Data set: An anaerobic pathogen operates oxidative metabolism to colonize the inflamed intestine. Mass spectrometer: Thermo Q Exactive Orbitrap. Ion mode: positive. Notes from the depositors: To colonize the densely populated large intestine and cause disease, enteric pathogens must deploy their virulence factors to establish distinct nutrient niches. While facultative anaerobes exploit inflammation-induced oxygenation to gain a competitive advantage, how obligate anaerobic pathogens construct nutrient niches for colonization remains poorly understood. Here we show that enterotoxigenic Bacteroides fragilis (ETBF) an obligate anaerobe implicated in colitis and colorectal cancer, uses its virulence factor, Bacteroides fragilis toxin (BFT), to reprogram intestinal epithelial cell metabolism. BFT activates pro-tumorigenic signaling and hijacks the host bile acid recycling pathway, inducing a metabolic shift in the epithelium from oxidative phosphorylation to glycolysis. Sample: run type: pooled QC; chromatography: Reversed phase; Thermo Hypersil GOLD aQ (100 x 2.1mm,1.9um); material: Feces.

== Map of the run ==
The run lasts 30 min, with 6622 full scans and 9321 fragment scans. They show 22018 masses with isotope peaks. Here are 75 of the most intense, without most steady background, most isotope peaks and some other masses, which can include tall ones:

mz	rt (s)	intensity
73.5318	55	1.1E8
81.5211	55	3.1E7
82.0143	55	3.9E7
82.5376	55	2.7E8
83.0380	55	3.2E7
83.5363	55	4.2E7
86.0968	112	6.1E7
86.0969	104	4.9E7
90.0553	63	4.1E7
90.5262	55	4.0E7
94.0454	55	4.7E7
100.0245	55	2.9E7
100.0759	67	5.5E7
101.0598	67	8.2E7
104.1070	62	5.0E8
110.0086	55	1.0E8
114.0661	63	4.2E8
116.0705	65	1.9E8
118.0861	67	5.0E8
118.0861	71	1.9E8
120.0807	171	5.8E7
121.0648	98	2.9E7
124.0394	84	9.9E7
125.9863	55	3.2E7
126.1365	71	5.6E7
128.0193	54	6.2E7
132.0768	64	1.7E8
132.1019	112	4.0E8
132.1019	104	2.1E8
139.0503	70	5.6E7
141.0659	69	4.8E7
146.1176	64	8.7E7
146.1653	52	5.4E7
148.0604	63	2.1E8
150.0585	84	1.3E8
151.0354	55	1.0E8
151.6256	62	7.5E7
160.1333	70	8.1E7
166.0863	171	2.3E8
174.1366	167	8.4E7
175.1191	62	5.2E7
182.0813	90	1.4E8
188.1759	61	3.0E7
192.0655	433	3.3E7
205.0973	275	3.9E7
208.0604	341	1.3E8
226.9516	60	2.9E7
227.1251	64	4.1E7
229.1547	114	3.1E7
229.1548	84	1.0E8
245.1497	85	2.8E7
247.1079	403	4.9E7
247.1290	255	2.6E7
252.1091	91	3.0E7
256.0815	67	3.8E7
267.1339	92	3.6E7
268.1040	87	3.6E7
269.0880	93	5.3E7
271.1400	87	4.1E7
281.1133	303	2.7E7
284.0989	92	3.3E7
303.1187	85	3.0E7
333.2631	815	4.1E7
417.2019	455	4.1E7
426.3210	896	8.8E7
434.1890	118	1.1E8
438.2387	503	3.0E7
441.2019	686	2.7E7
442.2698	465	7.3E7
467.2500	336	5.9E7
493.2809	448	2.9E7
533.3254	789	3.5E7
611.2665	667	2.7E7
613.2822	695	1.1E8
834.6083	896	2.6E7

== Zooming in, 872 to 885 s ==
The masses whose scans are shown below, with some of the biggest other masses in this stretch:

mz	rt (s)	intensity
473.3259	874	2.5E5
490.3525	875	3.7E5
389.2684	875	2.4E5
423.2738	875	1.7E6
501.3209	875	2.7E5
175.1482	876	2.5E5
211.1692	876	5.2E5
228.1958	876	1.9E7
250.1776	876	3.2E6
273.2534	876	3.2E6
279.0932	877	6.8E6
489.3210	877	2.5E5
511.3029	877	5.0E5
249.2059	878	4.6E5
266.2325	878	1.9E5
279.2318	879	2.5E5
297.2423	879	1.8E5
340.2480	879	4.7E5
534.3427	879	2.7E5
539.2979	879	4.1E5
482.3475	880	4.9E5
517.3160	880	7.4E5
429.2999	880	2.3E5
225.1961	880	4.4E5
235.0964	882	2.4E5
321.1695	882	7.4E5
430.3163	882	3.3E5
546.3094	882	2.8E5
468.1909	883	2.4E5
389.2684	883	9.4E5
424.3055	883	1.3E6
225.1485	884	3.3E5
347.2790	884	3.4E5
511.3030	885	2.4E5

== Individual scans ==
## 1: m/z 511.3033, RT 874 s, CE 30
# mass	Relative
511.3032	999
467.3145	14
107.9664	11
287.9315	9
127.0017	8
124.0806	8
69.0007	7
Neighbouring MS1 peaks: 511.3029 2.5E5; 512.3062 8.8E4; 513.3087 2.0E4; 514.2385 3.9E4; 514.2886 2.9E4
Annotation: The ion is C29H44NaO6+. Another ion of the same compound would help confirm this.

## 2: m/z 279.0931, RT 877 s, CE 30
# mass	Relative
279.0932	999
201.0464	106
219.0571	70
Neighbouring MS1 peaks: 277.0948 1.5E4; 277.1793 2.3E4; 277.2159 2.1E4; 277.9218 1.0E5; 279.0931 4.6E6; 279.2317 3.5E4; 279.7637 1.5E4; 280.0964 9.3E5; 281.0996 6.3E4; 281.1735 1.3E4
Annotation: Likely Triphenylphosphine oxide, O=P(c1ccccc1)(c1ccccc1)c1ccccc1 (C18H15OP, [M+H]+).
Structure candidates for C18H15OP [M+H]+, most likely first: Triphenylphosphine oxide, O=P(c1ccccc1)(c1ccccc1)c1ccccc1, p=0.80; something else, p=0.20
Peak assignments: 279.0932 = C18H16OP+ precursor; 201.0464 = C12H10OP+ (loss of C6H6)

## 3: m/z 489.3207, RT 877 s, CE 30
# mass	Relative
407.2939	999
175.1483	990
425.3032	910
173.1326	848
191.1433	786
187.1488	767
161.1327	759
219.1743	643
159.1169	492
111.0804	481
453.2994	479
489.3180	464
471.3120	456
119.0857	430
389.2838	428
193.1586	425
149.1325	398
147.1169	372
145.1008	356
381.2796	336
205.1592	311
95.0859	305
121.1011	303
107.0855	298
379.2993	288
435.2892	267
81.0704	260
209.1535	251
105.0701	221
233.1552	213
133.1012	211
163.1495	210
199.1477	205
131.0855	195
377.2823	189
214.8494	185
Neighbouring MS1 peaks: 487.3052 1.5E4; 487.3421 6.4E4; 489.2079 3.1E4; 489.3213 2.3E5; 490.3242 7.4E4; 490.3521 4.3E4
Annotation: Likely formula C29H44O6 ([M+H]+, ion C29H45O6+).
Peak assignments: 489.3180 = C29H45O6+ precursor; 471.3120 = C29H43O5+ (loss of H2O); 453.2994 = C29H41O4+ (loss of 2 H2O); 435.2892 = C29H39O3+ (loss of 3 H2O); 407.2939 = C28H39O2+; 389.2838 = C28H37O+; 381.2796 = C26H37O2+ (loss of C3H8O4); 379.2993 = C27H39O+ (loss of C2H6O5); 219.1743 = C15H23O+; 209.1535 = C13H21O2+; 205.1592 = C14H21O+; 199.1477 = C15H19+; 193.1586 = C13H21O+; 191.1433 = C13H19O+; 187.1488 = C14H19+; 175.1483 = C13H19+; 173.1326 = C13H17+; 161.1327 = C12H17+; 159.1169 = C12H15+; 149.1325 = C11H17+; 147.1169 = C11H15+; 145.1008 = C11H13+; 133.1012 = C10H13+; 131.0855 = C10H11+; 121.1011 = C9H13+; 119.0857 = C9H11+; 111.0804 = C7H11O+; 107.0855 = C8H11+; 105.0701 = C8H9+; 95.0859 = C7H11+; 81.0704 = C6H9+

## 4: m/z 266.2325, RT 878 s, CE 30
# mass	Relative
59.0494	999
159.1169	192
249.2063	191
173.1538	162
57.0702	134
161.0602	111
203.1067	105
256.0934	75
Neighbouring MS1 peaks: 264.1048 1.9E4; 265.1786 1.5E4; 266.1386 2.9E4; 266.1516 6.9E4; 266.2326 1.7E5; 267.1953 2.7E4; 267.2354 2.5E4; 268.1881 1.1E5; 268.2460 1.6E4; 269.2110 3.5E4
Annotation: Tentatively Tri(propylene glycol) butyl ether, CCCCOCC(C)OCC(C)OCC(C)O or a related isomer (C13H28O4, [M+NH4]+).
Structure candidates for C13H28O4 [M+NH4]+, most likely first: Tri(propylene glycol) butyl ether, CCCCOCC(C)OCC(C)OCC(C)O, p=0.36; 3-[3-(3-butoxypropoxy)propoxy]propan-1-ol, CCCCOCCCOCCCOCCCO, p=0.14; something else, p=0.50
Peak assignments: 249.2063 = C13H29O4+ (loss of NH3); 173.1538 = C10H21O2+; 59.0494 = C3H7O+; 57.0702 = C4H9+

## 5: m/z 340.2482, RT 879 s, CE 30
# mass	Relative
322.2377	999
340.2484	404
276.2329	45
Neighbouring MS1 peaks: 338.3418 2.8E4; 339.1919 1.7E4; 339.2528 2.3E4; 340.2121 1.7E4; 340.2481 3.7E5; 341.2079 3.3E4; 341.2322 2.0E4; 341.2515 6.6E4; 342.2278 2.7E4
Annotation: Likely formula C19H33NO4 ([M+H]+, ion C19H34NO4+).
Peak assignments: 340.2484 = C19H34NO4+ precursor; 322.2377 = C19H32NO3+ (loss of H2O); 276.2329 = C18H30NO+ (loss of CH2O2 + H2O)

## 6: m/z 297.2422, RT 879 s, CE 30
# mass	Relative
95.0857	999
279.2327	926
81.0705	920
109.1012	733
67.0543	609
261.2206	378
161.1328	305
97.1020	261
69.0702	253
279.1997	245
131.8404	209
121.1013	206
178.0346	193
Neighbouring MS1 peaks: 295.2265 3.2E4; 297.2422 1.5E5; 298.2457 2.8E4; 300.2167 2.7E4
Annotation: The ion is C18H33O3+.
Peak assignments: 279.2327 = C18H31O2+ (loss of H2O); 261.2206 = C18H29O+ (loss of 2 H2O); 161.1328 = C12H17+; 121.1013 = C9H13+ (loss of C9H20O3); 109.1012 = C8H13+ (loss of C10H20O3); 97.1020 = C7H13+; 95.0857 = C7H11+; 81.0705 = C6H9+; 69.0702 = C5H9+; 67.0543 = C5H7+

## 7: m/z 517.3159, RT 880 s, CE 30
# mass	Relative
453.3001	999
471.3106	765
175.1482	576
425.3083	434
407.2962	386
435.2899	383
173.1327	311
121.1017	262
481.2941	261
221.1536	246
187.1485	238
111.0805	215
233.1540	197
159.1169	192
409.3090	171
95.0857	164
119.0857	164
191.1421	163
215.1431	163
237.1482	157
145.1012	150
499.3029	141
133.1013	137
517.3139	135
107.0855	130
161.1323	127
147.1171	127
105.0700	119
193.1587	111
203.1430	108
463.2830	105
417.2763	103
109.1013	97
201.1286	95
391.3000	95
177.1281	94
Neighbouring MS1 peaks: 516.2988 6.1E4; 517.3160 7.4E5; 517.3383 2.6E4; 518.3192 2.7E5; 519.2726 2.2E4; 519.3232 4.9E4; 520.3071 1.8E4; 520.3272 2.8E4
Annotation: The ion is C30H45O7+.
Peak assignments: 517.3139 = C30H45O7+ precursor; 481.2941 = C30H41O5+ (loss of 2 H2O); 471.3106 = C29H43O5+ (loss of CH2O2); 453.3001 = C29H41O4+ (loss of CH2O2 + H2O); 435.2899 = C29H39O3+; 391.3000 = C28H39O+ (loss of C2H6O6); 237.1482 = C14H21O3+; 233.1540 = C15H21O2+; 221.1536 = C14H21O2+; 215.1431 = C15H19O+; 203.1430 = C14H19O+; 193.1587 = C13H21O+; 187.1485 = C14H19+; 177.1281 = C12H17O+; 175.1482 = C13H19+; 173.1327 = C13H17+; 161.1323 = C12H17+; 159.1169 = C12H15+; 147.1171 = C11H15+; 145.1012 = C11H13+; 133.1013 = C10H13+; 121.1017 = C9H13+; 119.0857 = C9H11+; 111.0805 = C7H11O+; 109.1013 = C8H13+; 107.0855 = C8H11+; 105.0700 = C8H9+; 95.0857 = C7H11+

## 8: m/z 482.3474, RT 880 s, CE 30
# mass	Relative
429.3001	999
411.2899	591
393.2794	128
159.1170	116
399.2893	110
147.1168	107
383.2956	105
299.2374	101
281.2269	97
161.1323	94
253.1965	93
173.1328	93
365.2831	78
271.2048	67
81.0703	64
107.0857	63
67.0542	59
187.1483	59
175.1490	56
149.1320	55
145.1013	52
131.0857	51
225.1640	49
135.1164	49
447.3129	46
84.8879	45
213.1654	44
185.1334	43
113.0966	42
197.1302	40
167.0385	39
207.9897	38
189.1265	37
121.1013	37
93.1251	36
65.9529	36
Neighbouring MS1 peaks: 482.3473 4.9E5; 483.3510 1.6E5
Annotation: Likely formula C27H44O6 ([M+NH4]+, ion C27H48NO6+).
Peak assignments: 429.3001 = C27H41O4+ (loss of 2 H2O + NH3); 411.2899 = C27H39O3+; 399.2893 = C26H39O3+; 393.2794 = C27H37O2+; 383.2956 = C26H39O2+; 365.2831 = C26H37O+; 225.1640 = C17H21+; 187.1483 = C14H19+; 185.1334 = C14H17+; 175.1490 = C13H19+; 173.1328 = C13H17+; 161.1323 = C12H17+; 159.1170 = C12H15+; 149.1320 = C11H17+; 147.1168 = C11H15+; 145.1013 = C11H13+; 135.1164 = C10H15+; 131.0857 = C10H11+; 113.0966 = C7H13O+; 107.0857 = C8H11+; 81.0703 = C6H9+; 67.0542 = C5H7+

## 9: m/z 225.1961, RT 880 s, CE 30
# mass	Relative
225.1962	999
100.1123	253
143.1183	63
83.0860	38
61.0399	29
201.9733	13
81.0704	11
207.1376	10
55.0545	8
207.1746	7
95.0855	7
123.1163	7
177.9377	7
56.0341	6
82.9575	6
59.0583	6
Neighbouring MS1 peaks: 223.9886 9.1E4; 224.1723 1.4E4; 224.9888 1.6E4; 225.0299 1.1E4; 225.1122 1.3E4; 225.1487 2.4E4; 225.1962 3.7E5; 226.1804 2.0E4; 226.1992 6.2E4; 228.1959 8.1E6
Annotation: [M+H]+ of C13H24N2O: Dicyclohexylurea, O=C(NC1CCCCC1)NC1CCCCC1. Likely class: Organic carbonic acids and derivatives.
Structure candidates for C13H24N2O [M+H]+, most likely first: Dicyclohexylurea, O=C(NC1CCCCC1)NC1CCCCC1, p=0.97; something else, p=0.03
Peak assignments: 225.1962 = C13H25N2O+ precursor; 143.1183 = C7H15N2O+ (loss of C6H10); 100.1123 = C6H14N+ (loss of C7H11NO); 83.0860 = C6H11+ (loss of C7H14N2O); 81.0704 = C6H9+ (loss of C7H16N2O)

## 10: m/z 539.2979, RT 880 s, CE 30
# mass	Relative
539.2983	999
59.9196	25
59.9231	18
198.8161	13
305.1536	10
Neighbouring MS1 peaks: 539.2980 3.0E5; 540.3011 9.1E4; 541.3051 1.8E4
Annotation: Appears at about the same time as scan 7, and together they fit one molecule, C30H44O7, as [M+H]+ there and [M+Na]+ here. So this ion is probably C30H44NaO7+.

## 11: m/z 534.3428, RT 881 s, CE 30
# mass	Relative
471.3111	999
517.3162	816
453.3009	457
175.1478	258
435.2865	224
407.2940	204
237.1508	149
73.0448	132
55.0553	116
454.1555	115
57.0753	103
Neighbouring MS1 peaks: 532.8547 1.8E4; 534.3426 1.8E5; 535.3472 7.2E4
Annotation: Appears at about the same time as scan 7, and the two masses fit one molecule, C30H44O7, as [M+H]+ there and [M+NH4]+ here. That would make the ion C30H48NO7+.
Peak assignments: 517.3162 = C30H45O7+ (loss of NH3); 471.3111 = C29H43O5+ (loss of CH5NO2); 453.3009 = C29H41O4+; 407.2940 = C28H39O2+; 237.1508 = C17H19N+•; 175.1478 = C13H19+

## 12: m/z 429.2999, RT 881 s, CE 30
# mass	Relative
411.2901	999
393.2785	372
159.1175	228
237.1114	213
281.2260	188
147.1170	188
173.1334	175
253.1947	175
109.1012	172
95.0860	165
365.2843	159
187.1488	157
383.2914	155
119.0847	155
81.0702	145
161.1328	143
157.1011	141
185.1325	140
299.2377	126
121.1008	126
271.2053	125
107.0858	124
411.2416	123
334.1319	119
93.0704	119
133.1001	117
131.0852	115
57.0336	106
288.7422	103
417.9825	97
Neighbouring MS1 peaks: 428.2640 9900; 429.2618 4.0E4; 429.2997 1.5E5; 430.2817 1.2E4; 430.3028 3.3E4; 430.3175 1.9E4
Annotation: Appears at about the same time as scan 8, and together they fit one molecule, C27H44O6, as [M+NH4]+ there and [M+H-2H2O]+ here. The ion is then C27H41O4+.
Peak assignments: 411.2901 = C27H39O3+ (loss of H2O); 393.2785 = C27H37O2+ (loss of 2 H2O); 365.2843 = C26H37O+ (loss of CH2O2 + H2O); 299.2377 = C21H31O+ (loss of C6H10O3); 281.2260 = C21H29+ (loss of C6H12O4); 271.2053 = C19H27O+ (loss of C8H14O3); 253.1947 = C19H25+ (loss of C8H16O4); 237.1114 = C13H17O4+ (loss of C14H24); 187.1488 = C14H19+; 185.1325 = C14H17+; 173.1334 = C13H17+; 161.1328 = C12H17+; 159.1175 = C12H15+; 157.1011 = C12H13+; 147.1170 = C11H15+; 131.0852 = C10H11+; 121.1008 = C9H13+; 119.0847 = C9H11+; 109.1012 = C8H13+; 107.0858 = C8H11+; 95.0860 = C7H11+; 93.0704 = C7H9+; 81.0702 = C6H9+; 57.0336 = C3H5O+

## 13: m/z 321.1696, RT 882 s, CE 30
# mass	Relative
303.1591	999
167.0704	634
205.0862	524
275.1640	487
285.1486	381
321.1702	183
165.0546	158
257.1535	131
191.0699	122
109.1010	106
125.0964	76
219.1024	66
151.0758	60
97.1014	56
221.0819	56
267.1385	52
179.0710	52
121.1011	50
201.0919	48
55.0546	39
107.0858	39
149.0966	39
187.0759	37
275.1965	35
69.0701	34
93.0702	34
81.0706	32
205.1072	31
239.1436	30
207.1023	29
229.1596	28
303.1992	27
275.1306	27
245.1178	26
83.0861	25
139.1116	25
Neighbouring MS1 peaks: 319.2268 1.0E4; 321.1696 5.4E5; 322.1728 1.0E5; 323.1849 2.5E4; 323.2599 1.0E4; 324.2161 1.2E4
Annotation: The ion is C18H25O5+.
Peak assignments: 321.1702 = C18H25O5+ precursor; 303.1591 = C18H23O4+ (loss of H2O); 285.1486 = C18H21O3+ (loss of 2 H2O); 275.1640 = C17H23O3+ (loss of CH2O2); 267.1385 = C18H19O2+ (loss of 3 H2O); 257.1535 = C17H21O2+ (loss of CH2O2 + H2O); 221.0819 = C12H13O4+ (loss of C6H12O); 219.1024 = C13H15O3+ (loss of C5H10O2); 205.0862 = C12H13O3+ (loss of C6H12O2); 201.0919 = C13H13O2+ (loss of C5H12O3); 191.0699 = C11H11O3+ (loss of C7H14O2); 179.0710 = C10H11O3+ (loss of C8H14O2); 167.0704 = C9H11O3+ (loss of C9H14O2); 165.0546 = C9H9O3+ (loss of C9H16O2); 151.0758 = C9H11O2+ (loss of C9H14O3); 125.0964 = C8H13O+ (loss of C10H12O4); 121.1011 = C9H13+; 109.1010 = C8H13+; 97.1014 = C7H13+

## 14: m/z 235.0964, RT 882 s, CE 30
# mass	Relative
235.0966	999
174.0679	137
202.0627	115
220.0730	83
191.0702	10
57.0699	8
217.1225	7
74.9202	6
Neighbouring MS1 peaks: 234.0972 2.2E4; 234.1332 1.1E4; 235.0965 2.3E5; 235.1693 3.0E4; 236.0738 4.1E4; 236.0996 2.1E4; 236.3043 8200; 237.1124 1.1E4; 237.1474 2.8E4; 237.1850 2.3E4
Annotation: Likely formula C13H14O4 ([M+H]+, ion C13H15O4+).
Peak assignments: 235.0966 = C13H15O4+ precursor; 220.0730 = C12H12O4+•; 202.0627 = C12H10O3+•; 191.0702 = C11H11O3+ (loss of C2H4O); 174.0679 = C11H10O2+•; 57.0699 = C4H9+ (loss of C9H6O4)

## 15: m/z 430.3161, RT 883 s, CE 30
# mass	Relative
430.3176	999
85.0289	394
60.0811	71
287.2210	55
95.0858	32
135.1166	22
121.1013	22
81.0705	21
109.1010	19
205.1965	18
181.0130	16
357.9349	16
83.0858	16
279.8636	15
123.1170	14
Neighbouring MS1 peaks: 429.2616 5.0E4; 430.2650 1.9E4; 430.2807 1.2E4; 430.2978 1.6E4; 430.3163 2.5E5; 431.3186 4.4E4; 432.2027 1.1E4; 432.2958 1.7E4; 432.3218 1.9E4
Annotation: Level 3: CAR 16:1;O2 | C23H43NO6 | [M+H]+.
Peak assignments: 430.3176 = C23H44NO6+ precursor; 287.2210 = C16H31O4+ (loss of C7H13NO2); 135.1166 = C10H15+; 121.1013 = C9H13+; 109.1010 = C8H13+; 95.0858 = C7H11+; 85.0289 = C4H5O2+; 81.0705 = C6H9+; 60.0811 = C3H10N+

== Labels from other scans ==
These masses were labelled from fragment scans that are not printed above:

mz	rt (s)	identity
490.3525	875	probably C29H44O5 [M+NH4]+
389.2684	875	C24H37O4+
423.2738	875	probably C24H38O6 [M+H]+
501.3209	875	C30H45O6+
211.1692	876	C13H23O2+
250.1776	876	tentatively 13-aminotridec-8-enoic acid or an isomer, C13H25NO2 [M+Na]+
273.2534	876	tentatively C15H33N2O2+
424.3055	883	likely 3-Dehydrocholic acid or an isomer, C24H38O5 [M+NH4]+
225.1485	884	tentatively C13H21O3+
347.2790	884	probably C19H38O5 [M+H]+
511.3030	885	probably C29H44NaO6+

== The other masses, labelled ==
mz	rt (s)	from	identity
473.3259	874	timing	probably [M+H]+ of the molecule that gives 490.3525 (C29H44O5)
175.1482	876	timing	probably [M+H-2H2O]+ of the molecule that gives 211.1692 (C13H22O2)
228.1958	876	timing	probably [M+H]+ of the molecule that gives 250.1776 (tentatively 13-aminotridec-8-enoic acid or an isomer)
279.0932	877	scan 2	likely Triphenylphosphine oxide, C18H15OP [M+H]+, usually a lab contaminant
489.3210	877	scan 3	probably C29H44O6 [M+H]+
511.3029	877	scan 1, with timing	probably [M+Na]+ of the molecule that gives 489.3210 (C29H44O6)
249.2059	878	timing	probably [M+H]+ of the molecule that gives 266.2325 (tentatively Tri(propylene glycol) butyl ether or an isomer), usually a lab contaminant
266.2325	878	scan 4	tentatively Tri(propylene glycol) butyl ether or an isomer, C13H28O4 [M+NH4]+, usually a lab contaminant
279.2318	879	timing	probably an in-source fragment of the molecule that gives 297.2423 (C18H33O3+)
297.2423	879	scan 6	C18H33O3+
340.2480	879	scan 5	probably C19H33NO4 [M+H]+
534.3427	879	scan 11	probably C30H44O7 [M+NH4]+
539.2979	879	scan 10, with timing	probably [M+Na]+ of the molecule that gives 534.3427 (C30H44O7)
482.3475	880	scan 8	probably C27H44O6 [M+NH4]+
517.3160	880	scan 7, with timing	probably [M+H]+ of the molecule that gives 534.3427 (C30H44O7)
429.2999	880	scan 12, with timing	probably [M+H-2H2O]+ of the molecule that gives 482.3475 (C27H44O6)
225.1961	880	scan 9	Dicyclohexylurea, C13H24N2O [M+H]+, usually a lab contaminant
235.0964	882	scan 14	probably C13H14O4 [M+H]+
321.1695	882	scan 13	C18H25O5+
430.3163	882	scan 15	CAR 16:1;O2, C23H43NO6 [M+H]+
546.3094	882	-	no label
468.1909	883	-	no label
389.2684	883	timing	probably [M+H-H2O]+ of the molecule that gives 424.3055 (likely 3-Dehydrocholic acid or an isomer)

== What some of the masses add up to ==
- At 875 s, 2 masses probably come from one molecule, C29H44O5: 490.3525 [M+NH4]+ and 473.3259 [M+H]+.
- At 876 s, 2 masses probably come from one molecule, tentatively 13-aminotridec-8-enoic acid or an isomer (C13H25NO2): 250.1776 [M+Na]+ and 228.1958 [M+H]+.
- At 876 s, 2 masses probably come from one molecule, C13H22O2: 211.1692 [M+H]+ and 175.1482 [M+H-2H2O]+.
- At 877 s, 2 masses probably come from one molecule, C29H44O6: 489.3210 [M+H]+ and 511.3029 [M+Na]+.
- At 878 s, 2 masses probably come from one molecule, tentatively Tri(propylene glycol) butyl ether or an isomer (C13H28O4), usually a lab contaminant: 266.2325 [M+NH4]+ and 249.2059 [M+H]+.
- At 879 s, 3 masses probably come from one molecule, C30H44O7: 534.3427 [M+NH4]+, 517.3160 [M+H]+ and 539.2979 [M+Na]+.
- At 880 s, 2 masses probably come from one molecule, C27H44O6: 482.3475 [M+NH4]+ and 429.2999 [M+H-2H2O]+.
- At 883 s, 2 masses probably come from one molecule, likely 3-Dehydrocholic acid or an isomer (C24H38O5): 424.3055 [M+NH4]+ and 389.2684 [M+H-H2O]+.